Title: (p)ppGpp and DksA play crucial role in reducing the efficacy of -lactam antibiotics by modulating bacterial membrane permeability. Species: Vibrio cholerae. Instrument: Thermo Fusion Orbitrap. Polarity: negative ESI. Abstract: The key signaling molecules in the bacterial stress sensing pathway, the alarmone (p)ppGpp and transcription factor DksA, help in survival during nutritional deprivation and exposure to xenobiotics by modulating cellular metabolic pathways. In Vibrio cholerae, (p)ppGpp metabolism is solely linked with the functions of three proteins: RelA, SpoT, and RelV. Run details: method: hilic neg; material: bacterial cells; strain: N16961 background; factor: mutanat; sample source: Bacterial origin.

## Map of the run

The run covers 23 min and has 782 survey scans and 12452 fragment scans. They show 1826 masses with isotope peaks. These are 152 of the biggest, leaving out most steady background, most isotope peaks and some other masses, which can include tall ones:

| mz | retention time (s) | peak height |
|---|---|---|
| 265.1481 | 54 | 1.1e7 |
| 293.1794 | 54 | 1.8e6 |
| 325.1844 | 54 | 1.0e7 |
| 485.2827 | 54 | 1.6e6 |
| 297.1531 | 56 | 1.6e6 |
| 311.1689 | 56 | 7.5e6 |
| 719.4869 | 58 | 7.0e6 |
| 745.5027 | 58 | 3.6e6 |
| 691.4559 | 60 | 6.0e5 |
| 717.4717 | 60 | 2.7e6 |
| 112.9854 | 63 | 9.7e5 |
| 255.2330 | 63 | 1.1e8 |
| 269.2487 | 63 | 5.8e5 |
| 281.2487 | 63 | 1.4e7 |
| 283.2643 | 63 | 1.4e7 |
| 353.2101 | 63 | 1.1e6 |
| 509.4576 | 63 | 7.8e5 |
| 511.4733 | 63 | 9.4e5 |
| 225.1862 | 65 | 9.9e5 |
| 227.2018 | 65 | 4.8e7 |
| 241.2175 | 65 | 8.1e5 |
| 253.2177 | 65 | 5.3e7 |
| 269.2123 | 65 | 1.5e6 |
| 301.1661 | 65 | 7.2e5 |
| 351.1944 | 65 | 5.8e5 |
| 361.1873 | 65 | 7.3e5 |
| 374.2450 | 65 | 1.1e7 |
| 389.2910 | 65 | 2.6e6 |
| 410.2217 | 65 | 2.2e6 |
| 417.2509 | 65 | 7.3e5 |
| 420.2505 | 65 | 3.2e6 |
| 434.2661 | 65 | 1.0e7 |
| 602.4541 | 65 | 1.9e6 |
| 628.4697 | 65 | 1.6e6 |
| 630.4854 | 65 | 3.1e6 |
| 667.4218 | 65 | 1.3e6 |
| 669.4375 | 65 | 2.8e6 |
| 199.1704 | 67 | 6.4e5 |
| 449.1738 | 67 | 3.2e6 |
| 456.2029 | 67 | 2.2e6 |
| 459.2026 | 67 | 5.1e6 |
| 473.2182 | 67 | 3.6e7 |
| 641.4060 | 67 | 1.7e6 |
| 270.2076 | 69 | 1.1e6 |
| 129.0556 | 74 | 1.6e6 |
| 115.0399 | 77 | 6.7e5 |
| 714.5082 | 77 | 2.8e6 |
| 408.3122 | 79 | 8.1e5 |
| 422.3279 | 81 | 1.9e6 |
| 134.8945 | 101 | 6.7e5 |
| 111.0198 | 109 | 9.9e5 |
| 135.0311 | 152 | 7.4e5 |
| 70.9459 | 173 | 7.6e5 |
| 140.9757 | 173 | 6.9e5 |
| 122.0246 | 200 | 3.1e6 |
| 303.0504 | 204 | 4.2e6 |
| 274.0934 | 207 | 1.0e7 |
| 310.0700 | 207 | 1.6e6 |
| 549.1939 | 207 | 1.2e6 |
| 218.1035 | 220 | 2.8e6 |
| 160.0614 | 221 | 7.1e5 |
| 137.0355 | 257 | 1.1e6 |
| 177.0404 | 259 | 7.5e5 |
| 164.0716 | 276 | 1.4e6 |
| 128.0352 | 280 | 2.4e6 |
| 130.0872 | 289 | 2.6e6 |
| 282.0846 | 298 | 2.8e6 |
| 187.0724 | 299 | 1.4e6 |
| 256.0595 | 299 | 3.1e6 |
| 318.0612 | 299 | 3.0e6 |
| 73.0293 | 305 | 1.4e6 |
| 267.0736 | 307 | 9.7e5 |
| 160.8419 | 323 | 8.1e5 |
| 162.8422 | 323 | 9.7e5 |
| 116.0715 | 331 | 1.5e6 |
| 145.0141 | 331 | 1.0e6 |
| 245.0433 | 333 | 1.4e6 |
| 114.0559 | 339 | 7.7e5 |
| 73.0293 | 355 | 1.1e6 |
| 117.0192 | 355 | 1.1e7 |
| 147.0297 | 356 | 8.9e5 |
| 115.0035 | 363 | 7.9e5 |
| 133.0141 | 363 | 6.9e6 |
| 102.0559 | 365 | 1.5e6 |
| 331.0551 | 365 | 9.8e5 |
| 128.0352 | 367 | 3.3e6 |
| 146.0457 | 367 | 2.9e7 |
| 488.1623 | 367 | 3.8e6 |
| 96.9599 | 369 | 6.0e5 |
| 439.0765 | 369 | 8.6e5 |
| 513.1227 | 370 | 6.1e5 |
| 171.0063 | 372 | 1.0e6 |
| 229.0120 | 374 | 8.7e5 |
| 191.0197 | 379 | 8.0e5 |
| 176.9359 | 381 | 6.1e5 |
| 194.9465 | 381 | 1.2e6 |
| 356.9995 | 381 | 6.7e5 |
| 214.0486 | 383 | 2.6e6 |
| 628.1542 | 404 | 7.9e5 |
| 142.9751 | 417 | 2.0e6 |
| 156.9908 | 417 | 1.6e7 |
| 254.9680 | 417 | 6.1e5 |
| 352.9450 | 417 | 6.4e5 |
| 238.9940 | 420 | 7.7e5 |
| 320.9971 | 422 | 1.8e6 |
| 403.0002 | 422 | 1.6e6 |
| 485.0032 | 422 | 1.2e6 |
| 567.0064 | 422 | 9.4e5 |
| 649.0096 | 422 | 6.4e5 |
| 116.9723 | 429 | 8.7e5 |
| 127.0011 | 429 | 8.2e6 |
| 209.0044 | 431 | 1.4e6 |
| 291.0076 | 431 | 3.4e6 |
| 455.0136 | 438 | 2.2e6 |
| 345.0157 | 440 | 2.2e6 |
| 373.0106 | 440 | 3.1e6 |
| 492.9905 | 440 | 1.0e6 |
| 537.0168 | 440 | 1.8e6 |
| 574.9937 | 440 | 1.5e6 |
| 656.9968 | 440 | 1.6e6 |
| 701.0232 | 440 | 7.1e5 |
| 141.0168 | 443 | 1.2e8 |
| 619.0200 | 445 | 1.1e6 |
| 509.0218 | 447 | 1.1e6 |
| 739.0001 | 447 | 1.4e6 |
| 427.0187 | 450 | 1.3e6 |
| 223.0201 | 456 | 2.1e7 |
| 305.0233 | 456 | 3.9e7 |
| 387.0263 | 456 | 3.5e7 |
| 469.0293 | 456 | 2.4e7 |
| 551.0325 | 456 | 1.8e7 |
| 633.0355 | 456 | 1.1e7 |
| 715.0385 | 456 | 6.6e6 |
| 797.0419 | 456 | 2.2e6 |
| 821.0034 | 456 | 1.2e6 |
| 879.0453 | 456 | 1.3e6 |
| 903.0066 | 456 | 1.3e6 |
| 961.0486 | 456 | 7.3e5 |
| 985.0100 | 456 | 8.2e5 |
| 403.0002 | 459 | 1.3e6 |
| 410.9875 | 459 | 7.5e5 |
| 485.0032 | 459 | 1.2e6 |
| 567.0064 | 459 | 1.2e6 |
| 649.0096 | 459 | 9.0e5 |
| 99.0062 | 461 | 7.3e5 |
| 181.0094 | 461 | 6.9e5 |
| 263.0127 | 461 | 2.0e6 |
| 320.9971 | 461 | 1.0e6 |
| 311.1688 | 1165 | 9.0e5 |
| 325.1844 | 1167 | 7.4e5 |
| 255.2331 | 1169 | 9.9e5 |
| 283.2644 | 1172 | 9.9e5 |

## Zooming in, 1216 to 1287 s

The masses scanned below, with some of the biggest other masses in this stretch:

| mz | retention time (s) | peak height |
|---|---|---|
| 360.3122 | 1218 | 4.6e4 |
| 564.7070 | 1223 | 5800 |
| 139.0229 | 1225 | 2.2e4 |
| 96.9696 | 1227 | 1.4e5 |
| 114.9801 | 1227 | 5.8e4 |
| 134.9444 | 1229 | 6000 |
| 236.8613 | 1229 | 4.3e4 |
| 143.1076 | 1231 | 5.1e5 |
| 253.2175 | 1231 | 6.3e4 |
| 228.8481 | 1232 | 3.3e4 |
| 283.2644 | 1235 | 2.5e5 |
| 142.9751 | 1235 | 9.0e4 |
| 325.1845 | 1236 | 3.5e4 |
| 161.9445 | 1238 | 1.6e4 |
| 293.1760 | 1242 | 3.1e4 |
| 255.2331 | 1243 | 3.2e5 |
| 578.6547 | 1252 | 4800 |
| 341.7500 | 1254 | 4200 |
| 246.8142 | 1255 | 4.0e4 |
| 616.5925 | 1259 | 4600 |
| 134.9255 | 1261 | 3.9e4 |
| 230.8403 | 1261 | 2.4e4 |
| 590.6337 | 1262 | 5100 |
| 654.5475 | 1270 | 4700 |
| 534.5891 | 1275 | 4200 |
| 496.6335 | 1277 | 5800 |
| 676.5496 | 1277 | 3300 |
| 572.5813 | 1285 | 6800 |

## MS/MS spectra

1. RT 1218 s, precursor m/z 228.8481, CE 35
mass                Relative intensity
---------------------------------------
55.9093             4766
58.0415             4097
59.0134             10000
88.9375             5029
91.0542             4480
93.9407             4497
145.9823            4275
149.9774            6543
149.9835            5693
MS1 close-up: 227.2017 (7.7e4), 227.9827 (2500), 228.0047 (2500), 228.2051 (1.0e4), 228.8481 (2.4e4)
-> Reads as inorganic or metal-containing ion. Estimated probability 0.65.

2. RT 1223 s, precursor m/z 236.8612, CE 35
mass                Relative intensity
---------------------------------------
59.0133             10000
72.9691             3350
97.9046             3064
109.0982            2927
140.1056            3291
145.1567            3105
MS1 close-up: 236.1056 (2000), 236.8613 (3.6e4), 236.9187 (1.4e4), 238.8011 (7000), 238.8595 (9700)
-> Reads as inorganic or metal-containing ion. A better scan would help confirm this. Estimated probability 0.78.

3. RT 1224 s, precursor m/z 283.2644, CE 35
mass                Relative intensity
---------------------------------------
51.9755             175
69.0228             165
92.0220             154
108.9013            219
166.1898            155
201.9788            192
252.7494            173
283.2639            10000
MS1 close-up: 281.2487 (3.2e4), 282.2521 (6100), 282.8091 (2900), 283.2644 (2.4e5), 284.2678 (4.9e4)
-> Best ion formula, uncertain: C18H35O2-.

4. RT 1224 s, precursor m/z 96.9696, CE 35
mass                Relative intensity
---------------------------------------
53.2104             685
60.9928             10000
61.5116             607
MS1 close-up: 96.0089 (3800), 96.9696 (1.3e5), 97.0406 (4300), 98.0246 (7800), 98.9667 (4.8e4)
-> Best ion formula, uncertain: CH2ClO3-. A better scan would help confirm this. Estimated probability 0.86.
Peaks:
  60.9928 CHO3- (loss of HCl)
Possible structures (probability):
  chloromethanetriol, OC(O)(O)Cl as [M-H]- (0.15)
  Carbonic acid, O=C(O)O as [M+Cl]- (0.14)
  none of these (0.71)

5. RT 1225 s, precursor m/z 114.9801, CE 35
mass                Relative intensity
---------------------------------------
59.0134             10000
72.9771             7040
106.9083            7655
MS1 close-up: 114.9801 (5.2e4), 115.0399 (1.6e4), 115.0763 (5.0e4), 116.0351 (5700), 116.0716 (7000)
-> Best ion formula, uncertain: CH4ClO4-. Another ion of the same compound would help confirm this. Much of the strong signal is not assigned to this ion. The spectrum may be mixed.

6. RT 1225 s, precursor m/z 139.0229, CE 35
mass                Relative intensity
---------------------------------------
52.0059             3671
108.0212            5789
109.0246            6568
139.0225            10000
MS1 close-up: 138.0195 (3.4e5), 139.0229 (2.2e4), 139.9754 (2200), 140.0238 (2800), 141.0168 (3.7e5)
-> Ion formula C6H4NO3-; adduct and structure open. The selected precursor is its M+1 isotope peak.

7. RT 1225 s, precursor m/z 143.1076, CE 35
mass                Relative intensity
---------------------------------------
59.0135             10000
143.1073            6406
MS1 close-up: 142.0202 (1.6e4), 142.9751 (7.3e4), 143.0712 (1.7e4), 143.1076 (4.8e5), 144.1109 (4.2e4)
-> Ion C8H15O2-, likely [M-H]- of C8H16O2; structure open. Estimated probability 0.76.
Peaks:
  59.0135 C2H3O2- (loss of C6H12)
  143.1073 C8H15O2- (precursor)
Possible structures for C8H16O2 [M-H]- (probability):
  Hexyl acetate, CCCCCCOC(C)=O (0.25)
  none of these (0.75)

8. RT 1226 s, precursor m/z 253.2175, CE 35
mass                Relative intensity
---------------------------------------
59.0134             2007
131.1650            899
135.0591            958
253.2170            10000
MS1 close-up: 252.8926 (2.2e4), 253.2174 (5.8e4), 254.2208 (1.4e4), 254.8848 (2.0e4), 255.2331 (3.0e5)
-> Best ion formula, uncertain: C16H29O2-. Estimated probability 0.50.
Peaks:
  59.0134 C2H3O2-
  253.2170 C16H29O2- (precursor)
Possible structures for C16H30O2 [M-H]- (probability):
  11Z-Tetradecenyl acetate, CCC=CCCCCCCCCCCOC(C)=O (0.25)
  none of these (0.75)

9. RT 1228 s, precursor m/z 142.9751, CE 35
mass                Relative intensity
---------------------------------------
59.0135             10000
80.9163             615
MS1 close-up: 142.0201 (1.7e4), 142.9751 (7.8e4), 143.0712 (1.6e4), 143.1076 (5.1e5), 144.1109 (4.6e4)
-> Best ion formula, uncertain: C2H4ClO5-. Another ion of the same compound would help confirm this. Estimated probability 0.51. The spectrum may be mixed.

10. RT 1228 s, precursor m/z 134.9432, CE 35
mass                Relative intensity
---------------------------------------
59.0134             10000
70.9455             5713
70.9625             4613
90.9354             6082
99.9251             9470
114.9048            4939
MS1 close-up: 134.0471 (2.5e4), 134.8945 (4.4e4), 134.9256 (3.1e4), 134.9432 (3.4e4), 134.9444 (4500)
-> Reads as inorganic or metal-containing ion. Estimated probability 0.65. The spectrum may be mixed.

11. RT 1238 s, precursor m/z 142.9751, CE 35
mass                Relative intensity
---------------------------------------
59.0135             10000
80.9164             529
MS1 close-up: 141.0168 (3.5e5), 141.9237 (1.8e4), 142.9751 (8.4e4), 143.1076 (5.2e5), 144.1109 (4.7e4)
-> Best ion formula, uncertain: C2H4ClO5-. Another ion of the same compound would help confirm this. Estimated probability 0.72. The spectrum may be mixed.

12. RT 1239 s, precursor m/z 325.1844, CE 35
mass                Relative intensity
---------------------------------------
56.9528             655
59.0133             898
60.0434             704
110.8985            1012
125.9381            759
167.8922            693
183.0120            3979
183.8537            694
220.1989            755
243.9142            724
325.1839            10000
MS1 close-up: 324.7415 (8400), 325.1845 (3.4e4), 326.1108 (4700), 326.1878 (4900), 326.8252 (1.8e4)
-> Ion formula C18H29O3S-; adduct and structure open. A better scan would help confirm this.

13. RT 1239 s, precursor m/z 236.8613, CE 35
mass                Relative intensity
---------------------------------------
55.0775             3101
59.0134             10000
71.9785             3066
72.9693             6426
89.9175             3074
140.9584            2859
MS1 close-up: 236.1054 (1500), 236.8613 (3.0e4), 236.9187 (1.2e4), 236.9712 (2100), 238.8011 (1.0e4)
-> Reads as inorganic or metal-containing ion. Estimated probability 0.65.

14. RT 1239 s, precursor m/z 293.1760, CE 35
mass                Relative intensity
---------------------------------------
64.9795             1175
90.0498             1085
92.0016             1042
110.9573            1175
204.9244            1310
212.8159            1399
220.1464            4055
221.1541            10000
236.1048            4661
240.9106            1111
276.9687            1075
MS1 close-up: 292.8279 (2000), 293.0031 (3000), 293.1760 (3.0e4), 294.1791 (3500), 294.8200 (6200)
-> Ion formula C17H25O4-; adduct and structure open. A better scan would help confirm this. Estimated probability 0.98.
Peaks:
  220.1464 C14H20O2-•
  221.1541 C14H21O2- (loss of C3H4O2)
  236.1048 C13H16O4-•

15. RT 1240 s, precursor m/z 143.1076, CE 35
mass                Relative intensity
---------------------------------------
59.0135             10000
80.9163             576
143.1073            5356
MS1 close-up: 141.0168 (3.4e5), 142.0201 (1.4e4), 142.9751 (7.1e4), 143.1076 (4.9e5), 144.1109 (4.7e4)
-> Ion C8H15O2-, likely [M-H]- of C8H16O2; structure open. Estimated probability 0.77.
Peaks:
  59.0135 C2H3O2- (loss of C6H12)
  143.1073 C8H15O2- (precursor)
Possible structures for C8H16O2 [M-H]- (probability):
  Hexyl acetate, CCCCCCOC(C)=O (0.25)
  none of these (0.75)

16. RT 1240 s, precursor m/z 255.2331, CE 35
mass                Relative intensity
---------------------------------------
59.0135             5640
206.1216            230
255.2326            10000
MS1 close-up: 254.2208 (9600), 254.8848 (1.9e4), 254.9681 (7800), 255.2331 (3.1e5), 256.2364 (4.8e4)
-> Ion C16H31O2-, likely [M-H]- of C16H32O2; structure open. Estimated probability 0.88.
Peaks:
  59.0135 C2H3O2-
  255.2326 C16H31O2- (precursor)
Possible structures for C16H32O2 [M-H]- (probability):
  Tetradecyl acetate, CCCCCCCCCCCCCCOC(C)=O (0.08)
  tetradecan-2-yl acetate, CCCCCCCCCCCCC(C)OC(C)=O (0.04)
  none of these (0.88)

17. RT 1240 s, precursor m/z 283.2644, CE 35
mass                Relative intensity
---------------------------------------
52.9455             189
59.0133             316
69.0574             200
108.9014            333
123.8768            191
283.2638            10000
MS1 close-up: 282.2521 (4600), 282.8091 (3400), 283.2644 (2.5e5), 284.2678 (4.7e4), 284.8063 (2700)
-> Ion C18H35O2-, likely [M-H]- of C18H36O2; structure open.

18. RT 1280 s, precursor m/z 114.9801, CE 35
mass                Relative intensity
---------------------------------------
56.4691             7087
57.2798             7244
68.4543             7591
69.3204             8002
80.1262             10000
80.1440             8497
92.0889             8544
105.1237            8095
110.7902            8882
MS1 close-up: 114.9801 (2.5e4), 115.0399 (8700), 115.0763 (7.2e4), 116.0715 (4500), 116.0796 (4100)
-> Best ion formula, uncertain: CH4ClO4-. Another ion of the same compound would help confirm this. Much of the strong signal is not assigned to this ion. The spectrum may be mixed.

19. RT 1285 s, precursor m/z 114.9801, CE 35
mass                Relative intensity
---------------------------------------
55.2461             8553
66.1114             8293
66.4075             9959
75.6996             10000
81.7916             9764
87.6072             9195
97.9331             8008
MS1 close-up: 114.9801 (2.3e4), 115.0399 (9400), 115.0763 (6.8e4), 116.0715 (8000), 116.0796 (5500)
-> Best ion formula, uncertain: CH4ClO4-. Another ion of the same compound would help confirm this. Much of the strong signal is not assigned to this ion. The spectrum may be mixed.

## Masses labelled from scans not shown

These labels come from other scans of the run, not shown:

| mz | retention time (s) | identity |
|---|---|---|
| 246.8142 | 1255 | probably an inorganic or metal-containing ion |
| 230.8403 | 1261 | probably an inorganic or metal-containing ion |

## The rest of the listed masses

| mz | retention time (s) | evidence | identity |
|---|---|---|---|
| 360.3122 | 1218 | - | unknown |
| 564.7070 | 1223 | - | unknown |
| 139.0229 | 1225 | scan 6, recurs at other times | perhaps an isotope peak of C6H4NO3- (perhaps background, or a peak's tail) |
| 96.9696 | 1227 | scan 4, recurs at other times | tentatively CH2ClO3- (perhaps background, or a peak's tail) |
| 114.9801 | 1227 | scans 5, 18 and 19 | tentatively CH4ClO4- (the spectrum may be mixed) |
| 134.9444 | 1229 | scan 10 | probably an inorganic or metal-containing ion |
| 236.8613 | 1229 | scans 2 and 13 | probably an inorganic or metal-containing ion |
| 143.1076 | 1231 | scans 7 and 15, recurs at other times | probably C8H16O2 [M-H]- (perhaps background, or a peak's tail) |
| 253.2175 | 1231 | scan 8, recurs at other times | tentatively C16H29O2- (perhaps background, or a peak's tail) |
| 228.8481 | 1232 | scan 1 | probably an inorganic or metal-containing ion |
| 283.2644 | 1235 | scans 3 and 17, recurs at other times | probably C18H36O2 [M-H]- (perhaps background, or a peak's tail) |
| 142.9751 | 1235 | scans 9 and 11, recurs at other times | tentatively C2H4ClO5- (the spectrum may be mixed) (perhaps background, or a peak's tail) |
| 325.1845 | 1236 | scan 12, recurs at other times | probably C18H29O3S- (perhaps background, or a peak's tail) |
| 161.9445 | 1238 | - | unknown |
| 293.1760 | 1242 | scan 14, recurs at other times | probably C17H25O4- (perhaps background, or a peak's tail) |
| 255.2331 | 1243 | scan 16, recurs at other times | probably C16H32O2 [M-H]- (perhaps background, or a peak's tail) |
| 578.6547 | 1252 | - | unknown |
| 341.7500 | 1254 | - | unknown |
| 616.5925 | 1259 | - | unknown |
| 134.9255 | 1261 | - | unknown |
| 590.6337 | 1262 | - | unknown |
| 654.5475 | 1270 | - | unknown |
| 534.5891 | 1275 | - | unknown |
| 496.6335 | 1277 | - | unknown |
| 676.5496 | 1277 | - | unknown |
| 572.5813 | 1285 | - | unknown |